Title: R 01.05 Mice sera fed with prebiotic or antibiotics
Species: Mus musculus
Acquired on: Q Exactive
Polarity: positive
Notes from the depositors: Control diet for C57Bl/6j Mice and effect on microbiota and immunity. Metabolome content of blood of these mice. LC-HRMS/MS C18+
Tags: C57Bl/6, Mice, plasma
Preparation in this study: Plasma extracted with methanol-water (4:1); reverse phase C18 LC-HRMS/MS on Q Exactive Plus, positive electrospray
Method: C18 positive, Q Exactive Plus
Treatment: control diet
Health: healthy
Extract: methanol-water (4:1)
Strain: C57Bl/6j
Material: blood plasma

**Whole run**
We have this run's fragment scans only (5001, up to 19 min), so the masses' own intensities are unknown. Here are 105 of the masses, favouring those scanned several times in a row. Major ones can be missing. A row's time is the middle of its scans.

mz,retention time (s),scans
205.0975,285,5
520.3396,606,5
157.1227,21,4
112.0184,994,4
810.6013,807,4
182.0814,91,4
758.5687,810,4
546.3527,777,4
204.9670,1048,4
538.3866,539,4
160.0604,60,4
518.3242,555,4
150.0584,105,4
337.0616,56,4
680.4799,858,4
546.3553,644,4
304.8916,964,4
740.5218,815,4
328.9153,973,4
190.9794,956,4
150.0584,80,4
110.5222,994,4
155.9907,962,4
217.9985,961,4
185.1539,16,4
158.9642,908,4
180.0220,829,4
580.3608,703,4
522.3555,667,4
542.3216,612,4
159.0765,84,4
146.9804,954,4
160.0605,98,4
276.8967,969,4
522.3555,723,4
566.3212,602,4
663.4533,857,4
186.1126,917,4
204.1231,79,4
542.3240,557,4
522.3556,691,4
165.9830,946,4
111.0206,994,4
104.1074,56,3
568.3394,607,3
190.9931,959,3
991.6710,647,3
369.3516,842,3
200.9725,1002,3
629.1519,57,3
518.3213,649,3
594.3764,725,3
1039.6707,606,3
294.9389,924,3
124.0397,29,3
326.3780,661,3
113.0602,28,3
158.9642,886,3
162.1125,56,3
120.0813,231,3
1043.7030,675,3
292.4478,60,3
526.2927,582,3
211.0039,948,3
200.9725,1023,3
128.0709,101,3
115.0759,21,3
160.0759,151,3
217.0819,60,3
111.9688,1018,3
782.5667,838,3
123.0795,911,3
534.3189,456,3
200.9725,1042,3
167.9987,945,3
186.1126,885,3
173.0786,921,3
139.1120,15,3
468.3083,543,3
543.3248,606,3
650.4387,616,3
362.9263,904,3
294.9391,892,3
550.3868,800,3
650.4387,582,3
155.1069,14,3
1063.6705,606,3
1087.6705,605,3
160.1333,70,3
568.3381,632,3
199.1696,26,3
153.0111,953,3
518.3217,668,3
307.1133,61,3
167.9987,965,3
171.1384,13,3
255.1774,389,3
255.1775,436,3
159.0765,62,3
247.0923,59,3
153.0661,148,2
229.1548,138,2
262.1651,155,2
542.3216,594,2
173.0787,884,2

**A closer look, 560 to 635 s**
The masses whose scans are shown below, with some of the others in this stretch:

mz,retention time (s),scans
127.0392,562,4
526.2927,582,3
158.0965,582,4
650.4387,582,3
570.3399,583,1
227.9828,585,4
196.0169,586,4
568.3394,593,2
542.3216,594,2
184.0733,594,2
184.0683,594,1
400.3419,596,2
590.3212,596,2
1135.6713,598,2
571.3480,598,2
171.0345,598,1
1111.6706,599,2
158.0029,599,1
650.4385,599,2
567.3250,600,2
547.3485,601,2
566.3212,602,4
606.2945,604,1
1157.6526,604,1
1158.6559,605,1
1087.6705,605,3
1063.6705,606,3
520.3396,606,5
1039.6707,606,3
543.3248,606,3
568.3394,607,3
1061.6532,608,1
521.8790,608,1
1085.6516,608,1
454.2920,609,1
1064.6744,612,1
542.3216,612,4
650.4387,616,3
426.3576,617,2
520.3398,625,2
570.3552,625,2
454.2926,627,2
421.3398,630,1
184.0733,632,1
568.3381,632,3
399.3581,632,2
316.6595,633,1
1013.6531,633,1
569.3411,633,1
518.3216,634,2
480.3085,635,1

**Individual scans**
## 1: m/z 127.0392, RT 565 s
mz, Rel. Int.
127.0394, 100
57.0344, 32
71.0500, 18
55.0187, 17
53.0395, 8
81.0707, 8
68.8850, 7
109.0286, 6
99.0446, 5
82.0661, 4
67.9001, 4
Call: Ion formula probably C6H7O3+. (p = 0.58).
Peaks: m/z 53.0395 C4H5+ | m/z 55.0187 C3H3O+ | m/z 57.0344 C3H5O+ | m/z 71.0500 C4H7O+ | m/z 99.0446 C5H7O2+ | m/z 109.0286 C6H5O2+ | m/z 127.0394 precursor

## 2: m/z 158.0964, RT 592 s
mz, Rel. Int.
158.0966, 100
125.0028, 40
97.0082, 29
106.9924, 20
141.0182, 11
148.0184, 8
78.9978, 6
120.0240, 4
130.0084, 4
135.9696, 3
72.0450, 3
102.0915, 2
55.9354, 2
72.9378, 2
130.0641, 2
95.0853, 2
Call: Unknown.

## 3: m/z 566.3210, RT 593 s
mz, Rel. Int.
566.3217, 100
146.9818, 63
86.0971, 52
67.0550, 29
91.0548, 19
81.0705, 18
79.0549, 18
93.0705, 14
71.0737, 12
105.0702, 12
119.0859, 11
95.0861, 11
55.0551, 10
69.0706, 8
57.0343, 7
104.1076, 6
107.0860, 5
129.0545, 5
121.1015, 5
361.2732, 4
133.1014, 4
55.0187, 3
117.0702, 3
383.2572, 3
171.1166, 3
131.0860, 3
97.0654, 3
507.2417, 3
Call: A weak lead: LPC 20:4, C28H50NO7P, [M+Na]+. (p = 0.69).
Peaks: m/z 55.0187 C3H3O+ | m/z 55.0551 C4H7+ | m/z 57.0343 C3H5O+ | m/z 67.0550 C5H7+ | m/z 69.0706 C5H9+ | m/z 79.0549 C6H7+ | m/z 81.0705 C6H9+ | m/z 86.0971 C5H12N+ | m/z 91.0548 C7H7+ | m/z 93.0705 C7H9+ | m/z 95.0861 C7H11+ | m/z 97.0654 C6H9O+ | m/z 104.1076 C5H14NO+ | m/z 105.0702 C8H9+ | m/z 107.0860 C8H11+ | m/z 117.0702 C9H9+ | m/z 119.0859 C9H11+ | m/z 121.1015 C9H13+ | m/z 129.0545 C6H9O3+ | m/z 131.0860 C10H11+ | m/z 133.1014 C10H13+ | m/z 146.9818 C2H5NaO4P+ | m/z 171.1166 C13H15+ | m/z 361.2732 C21H38NaO3+ | m/z 566.3217 precursor

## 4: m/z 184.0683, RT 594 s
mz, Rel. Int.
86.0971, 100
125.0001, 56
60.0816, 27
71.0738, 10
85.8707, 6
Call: No confident match or formula.

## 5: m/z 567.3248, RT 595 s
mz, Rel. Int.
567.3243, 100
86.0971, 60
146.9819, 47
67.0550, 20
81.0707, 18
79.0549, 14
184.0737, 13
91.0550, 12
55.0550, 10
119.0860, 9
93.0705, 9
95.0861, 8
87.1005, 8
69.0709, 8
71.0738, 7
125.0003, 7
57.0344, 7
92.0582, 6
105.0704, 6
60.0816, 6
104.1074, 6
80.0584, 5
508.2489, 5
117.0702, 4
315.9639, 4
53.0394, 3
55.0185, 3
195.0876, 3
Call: No confident match or formula.

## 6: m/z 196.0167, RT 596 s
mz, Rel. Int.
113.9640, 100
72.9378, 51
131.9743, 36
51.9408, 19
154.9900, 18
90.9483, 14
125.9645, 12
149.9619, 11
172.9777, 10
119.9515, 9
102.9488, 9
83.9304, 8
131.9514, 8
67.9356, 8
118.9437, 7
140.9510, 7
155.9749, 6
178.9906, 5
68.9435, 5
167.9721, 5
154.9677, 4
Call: Reads as inorganic or metal-containing ion. (p = 0.80)

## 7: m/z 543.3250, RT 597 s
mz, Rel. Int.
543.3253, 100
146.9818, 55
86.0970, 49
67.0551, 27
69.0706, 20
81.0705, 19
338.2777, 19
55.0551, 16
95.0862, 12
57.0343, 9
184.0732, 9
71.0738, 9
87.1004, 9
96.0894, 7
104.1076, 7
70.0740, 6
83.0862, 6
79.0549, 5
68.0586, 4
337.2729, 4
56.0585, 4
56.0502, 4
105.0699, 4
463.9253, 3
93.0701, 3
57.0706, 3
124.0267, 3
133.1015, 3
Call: A weak lead: LPC 18:2, C26H50NO7P, [M+Na]+. The selected precursor is its M+1 isotope peak. (p = 0.50)

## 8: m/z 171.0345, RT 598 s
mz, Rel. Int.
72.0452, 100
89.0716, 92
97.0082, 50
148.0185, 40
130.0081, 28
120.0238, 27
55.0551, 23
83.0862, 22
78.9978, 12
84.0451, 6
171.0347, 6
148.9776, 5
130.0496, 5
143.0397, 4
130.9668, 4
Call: Unassigned.

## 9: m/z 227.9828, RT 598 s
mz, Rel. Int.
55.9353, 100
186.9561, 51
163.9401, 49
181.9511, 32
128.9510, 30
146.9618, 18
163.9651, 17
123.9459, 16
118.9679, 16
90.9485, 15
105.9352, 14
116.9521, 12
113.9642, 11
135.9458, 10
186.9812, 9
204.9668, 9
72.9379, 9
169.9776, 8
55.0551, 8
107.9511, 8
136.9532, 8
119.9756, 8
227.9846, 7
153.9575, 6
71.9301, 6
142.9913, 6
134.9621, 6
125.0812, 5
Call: Reads as inorganic or metal-containing ion. (p = 0.80)

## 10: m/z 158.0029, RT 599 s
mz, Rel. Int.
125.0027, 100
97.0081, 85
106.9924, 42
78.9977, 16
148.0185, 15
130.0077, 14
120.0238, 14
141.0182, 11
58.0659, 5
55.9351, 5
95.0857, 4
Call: Neutral losses: CO to 130.0077.

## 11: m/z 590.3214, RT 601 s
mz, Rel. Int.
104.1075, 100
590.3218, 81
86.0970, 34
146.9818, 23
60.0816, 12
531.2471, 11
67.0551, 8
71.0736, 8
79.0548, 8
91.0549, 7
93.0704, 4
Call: A weak lead: LPC 22:6, C30H50NO7P, [M+Na]+. (p = 0.69).
Peaks: m/z 60.0816 C3H10N+ | m/z 67.0551 C5H7+ | m/z 79.0548 C6H7+ | m/z 86.0970 C5H12N+ | m/z 91.0549 C7H7+ | m/z 93.0704 C7H9+ | m/z 104.1075 C5H14NO+ | m/z 146.9818 C2H5NaO4P+ | m/z 590.3218 precursor

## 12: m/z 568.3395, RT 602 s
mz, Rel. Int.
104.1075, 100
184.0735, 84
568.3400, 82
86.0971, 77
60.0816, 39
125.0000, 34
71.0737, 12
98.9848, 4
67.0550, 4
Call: Lipid: LPC 22:6 (C30H50NO7P, [M+H]+).
Peaks: m/z 60.0816 C3H10N+ | m/z 67.0550 C5H7+ | m/z 86.0971 C5H12N+ | m/z 98.9848 H4O4P+ | m/z 104.1075 C5H14NO+ | m/z 125.0000 C2H6O4P+ | m/z 184.0735 C5H15NO4P+ | m/z 568.3400 precursor

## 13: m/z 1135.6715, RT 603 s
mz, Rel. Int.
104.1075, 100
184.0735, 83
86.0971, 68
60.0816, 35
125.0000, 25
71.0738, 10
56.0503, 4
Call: Elutes with scan 11, and the two masses fit one molecule, C30H50NO7P, as [M+Na]+ there and [2M+H]+ here. The ion is then C60H101N2O14P2+.
Peaks: m/z 56.0503 C3H6N+ | m/z 60.0816 C3H10N+ | m/z 86.0971 C5H12N+ | m/z 104.1075 C5H14NO+ | m/z 125.0000 C2H6O4P+ | m/z 184.0735 C5H15NO4P+

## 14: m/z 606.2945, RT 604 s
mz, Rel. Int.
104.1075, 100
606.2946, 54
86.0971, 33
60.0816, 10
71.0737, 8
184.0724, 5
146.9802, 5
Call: Appears at about the same time as scan 12, and together they fit one molecule, C30H50NO7P, as [M+H]+ there and [M+K]+ here. So this ion is probably C30H50KNO7P+.
Peaks: m/z 60.0816 C3H10N+ | m/z 86.0971 C5H12N+ | m/z 104.1075 C5H14NO+ | m/z 606.2946 precursor

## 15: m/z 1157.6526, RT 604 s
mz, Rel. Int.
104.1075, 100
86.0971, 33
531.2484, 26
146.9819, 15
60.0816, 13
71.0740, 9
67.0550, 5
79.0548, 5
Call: Comes out with scan 12, and the two masses fit one molecule, C30H50NO7P, as [M+H]+ there and [2M+Na]+ here. That would make the ion C60H100N2NaO14P2+.
Peaks: m/z 60.0816 C3H10N+ | m/z 67.0550 C5H7+ | m/z 79.0548 C6H7+ | m/z 86.0971 C5H12N+ | m/z 104.1075 C5H14NO+ | m/z 146.9819 C2H5NaO4P+

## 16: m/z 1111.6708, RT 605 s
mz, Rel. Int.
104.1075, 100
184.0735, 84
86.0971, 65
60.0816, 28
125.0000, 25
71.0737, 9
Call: Unknown.

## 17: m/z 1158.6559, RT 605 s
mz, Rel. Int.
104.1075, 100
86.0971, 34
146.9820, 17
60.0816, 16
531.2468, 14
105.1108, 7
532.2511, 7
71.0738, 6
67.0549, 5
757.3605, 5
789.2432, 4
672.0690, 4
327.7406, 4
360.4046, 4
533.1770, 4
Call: Ion formula probably C60H100N2NaO14P2+. The selected precursor is its M+1 isotope peak. (p = 0.80)

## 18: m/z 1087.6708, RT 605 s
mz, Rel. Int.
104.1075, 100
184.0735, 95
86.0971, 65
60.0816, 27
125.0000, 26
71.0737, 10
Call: Appears at about the same time as scan 3, and together they fit one molecule, C28H50NO7P, as [M+Na]+ there and [2M+H]+ here. A weak lead: LPC 20:4, C28H50NO7P, [2M+H]+. Another ion of the same compound would help confirm this. (p = 0.67).
Peaks: m/z 60.0816 C3H10N+ | m/z 86.0971 C5H12N+ | m/z 104.1075 C5H14NO+ | m/z 125.0000 C2H6O4P+ | m/z 184.0735 C5H15NO4P+

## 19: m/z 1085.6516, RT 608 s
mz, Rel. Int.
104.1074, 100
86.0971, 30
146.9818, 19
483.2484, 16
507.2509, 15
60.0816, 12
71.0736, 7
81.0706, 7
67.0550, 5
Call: Ion formula probably C54H100N2NaO14P2+. (p = 0.64).
Peaks: m/z 60.0816 C3H10N+ | m/z 67.0550 C5H7+ | m/z 81.0706 C6H9+ | m/z 86.0971 C5H12N+ | m/z 104.1074 C5H14NO+ | m/z 146.9818 C2H5NaO4P+

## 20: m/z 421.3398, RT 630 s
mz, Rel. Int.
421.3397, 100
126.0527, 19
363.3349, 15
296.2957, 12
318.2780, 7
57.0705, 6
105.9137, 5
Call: [M+Na]+ of C23H46N2O3; probably pendecamaine, CCCCCCCCCCCCCCCC(=O)NCCC[N+](C)(C)CC(=O)[O-] or a near isomer. (p = 0.77).
Peaks: m/z 57.0705 C4H9+ | m/z 126.0527 C4H9NNaO2+ | m/z 296.2957 C19H38NO+ | m/z 318.2780 C19H37NNaO+ | m/z 363.3349 C21H44N2NaO+ | m/z 421.3397 precursor

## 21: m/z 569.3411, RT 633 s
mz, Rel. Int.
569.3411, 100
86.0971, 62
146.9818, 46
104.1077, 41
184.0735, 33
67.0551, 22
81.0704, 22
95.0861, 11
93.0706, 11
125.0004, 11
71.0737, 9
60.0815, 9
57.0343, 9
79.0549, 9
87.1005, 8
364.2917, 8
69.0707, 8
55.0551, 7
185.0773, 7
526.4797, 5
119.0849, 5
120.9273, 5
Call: Probably LPC 20:3, C28H52NO7P, as [M+Na]+. The selected precursor is its M+1 isotope peak. (p = 0.74)

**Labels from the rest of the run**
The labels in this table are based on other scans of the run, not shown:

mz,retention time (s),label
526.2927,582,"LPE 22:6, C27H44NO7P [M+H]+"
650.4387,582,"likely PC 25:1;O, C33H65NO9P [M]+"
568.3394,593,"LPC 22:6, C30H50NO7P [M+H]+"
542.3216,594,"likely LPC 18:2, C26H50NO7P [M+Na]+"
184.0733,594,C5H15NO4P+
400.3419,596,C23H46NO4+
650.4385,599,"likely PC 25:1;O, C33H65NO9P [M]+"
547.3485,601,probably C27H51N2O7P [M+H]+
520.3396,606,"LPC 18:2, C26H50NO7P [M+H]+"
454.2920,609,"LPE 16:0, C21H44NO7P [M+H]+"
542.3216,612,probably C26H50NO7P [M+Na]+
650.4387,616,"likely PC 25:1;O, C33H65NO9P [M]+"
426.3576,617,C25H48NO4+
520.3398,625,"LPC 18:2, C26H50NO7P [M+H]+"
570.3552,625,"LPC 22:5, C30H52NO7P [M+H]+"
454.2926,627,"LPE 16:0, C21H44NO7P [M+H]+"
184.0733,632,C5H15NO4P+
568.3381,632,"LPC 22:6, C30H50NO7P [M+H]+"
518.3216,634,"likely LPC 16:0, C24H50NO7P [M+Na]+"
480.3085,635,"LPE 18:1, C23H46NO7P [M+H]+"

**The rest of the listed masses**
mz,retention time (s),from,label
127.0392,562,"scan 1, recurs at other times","tentatively C6H7O3+ (perhaps background, or a peak's tail)"
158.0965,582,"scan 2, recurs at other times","no label (perhaps background, or a peak's tail)"
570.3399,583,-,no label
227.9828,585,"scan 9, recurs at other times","probably an inorganic or metal-containing ion (perhaps background, or a peak's tail)"
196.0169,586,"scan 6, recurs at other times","probably an inorganic or metal-containing ion (perhaps background, or a peak's tail)"
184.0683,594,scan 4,no label
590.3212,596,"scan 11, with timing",probably [M+Na]+ of the molecule that gives 568.3394 (LPC 22:6)
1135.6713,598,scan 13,tentatively C60H101N2O14P2+
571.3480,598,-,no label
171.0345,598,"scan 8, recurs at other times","no label (perhaps background, or a peak's tail)"
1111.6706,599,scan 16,no label
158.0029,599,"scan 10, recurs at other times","no label (perhaps background, or a peak's tail)"
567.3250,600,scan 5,no label
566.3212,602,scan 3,"tentatively LPC 20:4, C28H50NO7P [M+Na]+"
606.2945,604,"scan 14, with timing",probably [M+K]+ of the molecule that gives 568.3394 (LPC 22:6)
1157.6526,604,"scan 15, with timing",probably [2M+Na]+ of the molecule that gives 568.3394 (LPC 22:6)
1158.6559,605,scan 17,perhaps an isotope peak of C60H100N2NaO14P2+
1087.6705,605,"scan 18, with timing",probably [2M+H]+ of the molecule that gives 566.3212 (tentatively LPC 20:4)
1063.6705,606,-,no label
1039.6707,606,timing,probably [2M+H]+ of the molecule that gives 520.3396 (LPC 18:2)
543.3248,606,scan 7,perhaps an isotope peak of C26H50NNaO7P+
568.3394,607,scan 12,"LPC 22:6, C30H50NO7P [M+H]+"
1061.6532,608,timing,probably [2M+Na]+ of the molecule that gives 542.3216 (C26H50NO7P)
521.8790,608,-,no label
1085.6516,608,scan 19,tentatively C54H100N2NaO14P2+
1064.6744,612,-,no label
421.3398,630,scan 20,"likely pendecamaine or an isomer, C23H46N2O3 [M+Na]+, usually a lab contaminant"
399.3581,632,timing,"probably [M+H]+ of the molecule that gives 421.3398 (likely pendecamaine or an isomer), usually a lab contaminant"
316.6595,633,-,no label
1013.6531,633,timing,probably [2M+Na]+ of the molecule that gives 518.3216 (likely LPC 16:0)
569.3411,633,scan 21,perhaps an isotope peak of C28H52NNaO7P+

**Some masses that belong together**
- At 593 s, 2 masses probably come from one molecule, LPC 22:6 (C30H50NO7P): 568.3394 [M+H]+ and 590.3212 [M+Na]+.
- At 602 s, 2 masses probably come from one molecule, tentatively LPC 20:4 (C28H50NO7P): 566.3212 [M+Na]+ and 1087.6705 [2M+H]+.
- At 606 s, 2 masses probably come from one molecule, LPC 18:2 (C26H50NO7P): 520.3396 [M+H]+ and 1039.6707 [2M+H]+.
- At 607 s, 3 masses probably come from one molecule, LPC 22:6 (C30H50NO7P): 568.3394 [M+H]+, 606.2945 [M+K]+ and 1157.6526 [2M+Na]+.
- At 612 s, 2 masses probably come from one molecule, C26H50NO7P: 542.3216 [M+Na]+ and 1061.6532 [2M+Na]+.
- At 630 s, 2 masses probably come from one molecule, likely pendecamaine or an isomer (C23H46N2O3), usually a lab contaminant: 421.3398 [M+Na]+ and 399.3581 [M+H]+.
- At 634 s, 2 masses probably come from one molecule, likely LPC 16:0 (C24H50NO7P): 518.3216 [M+Na]+ and 1013.6531 [2M+Na]+.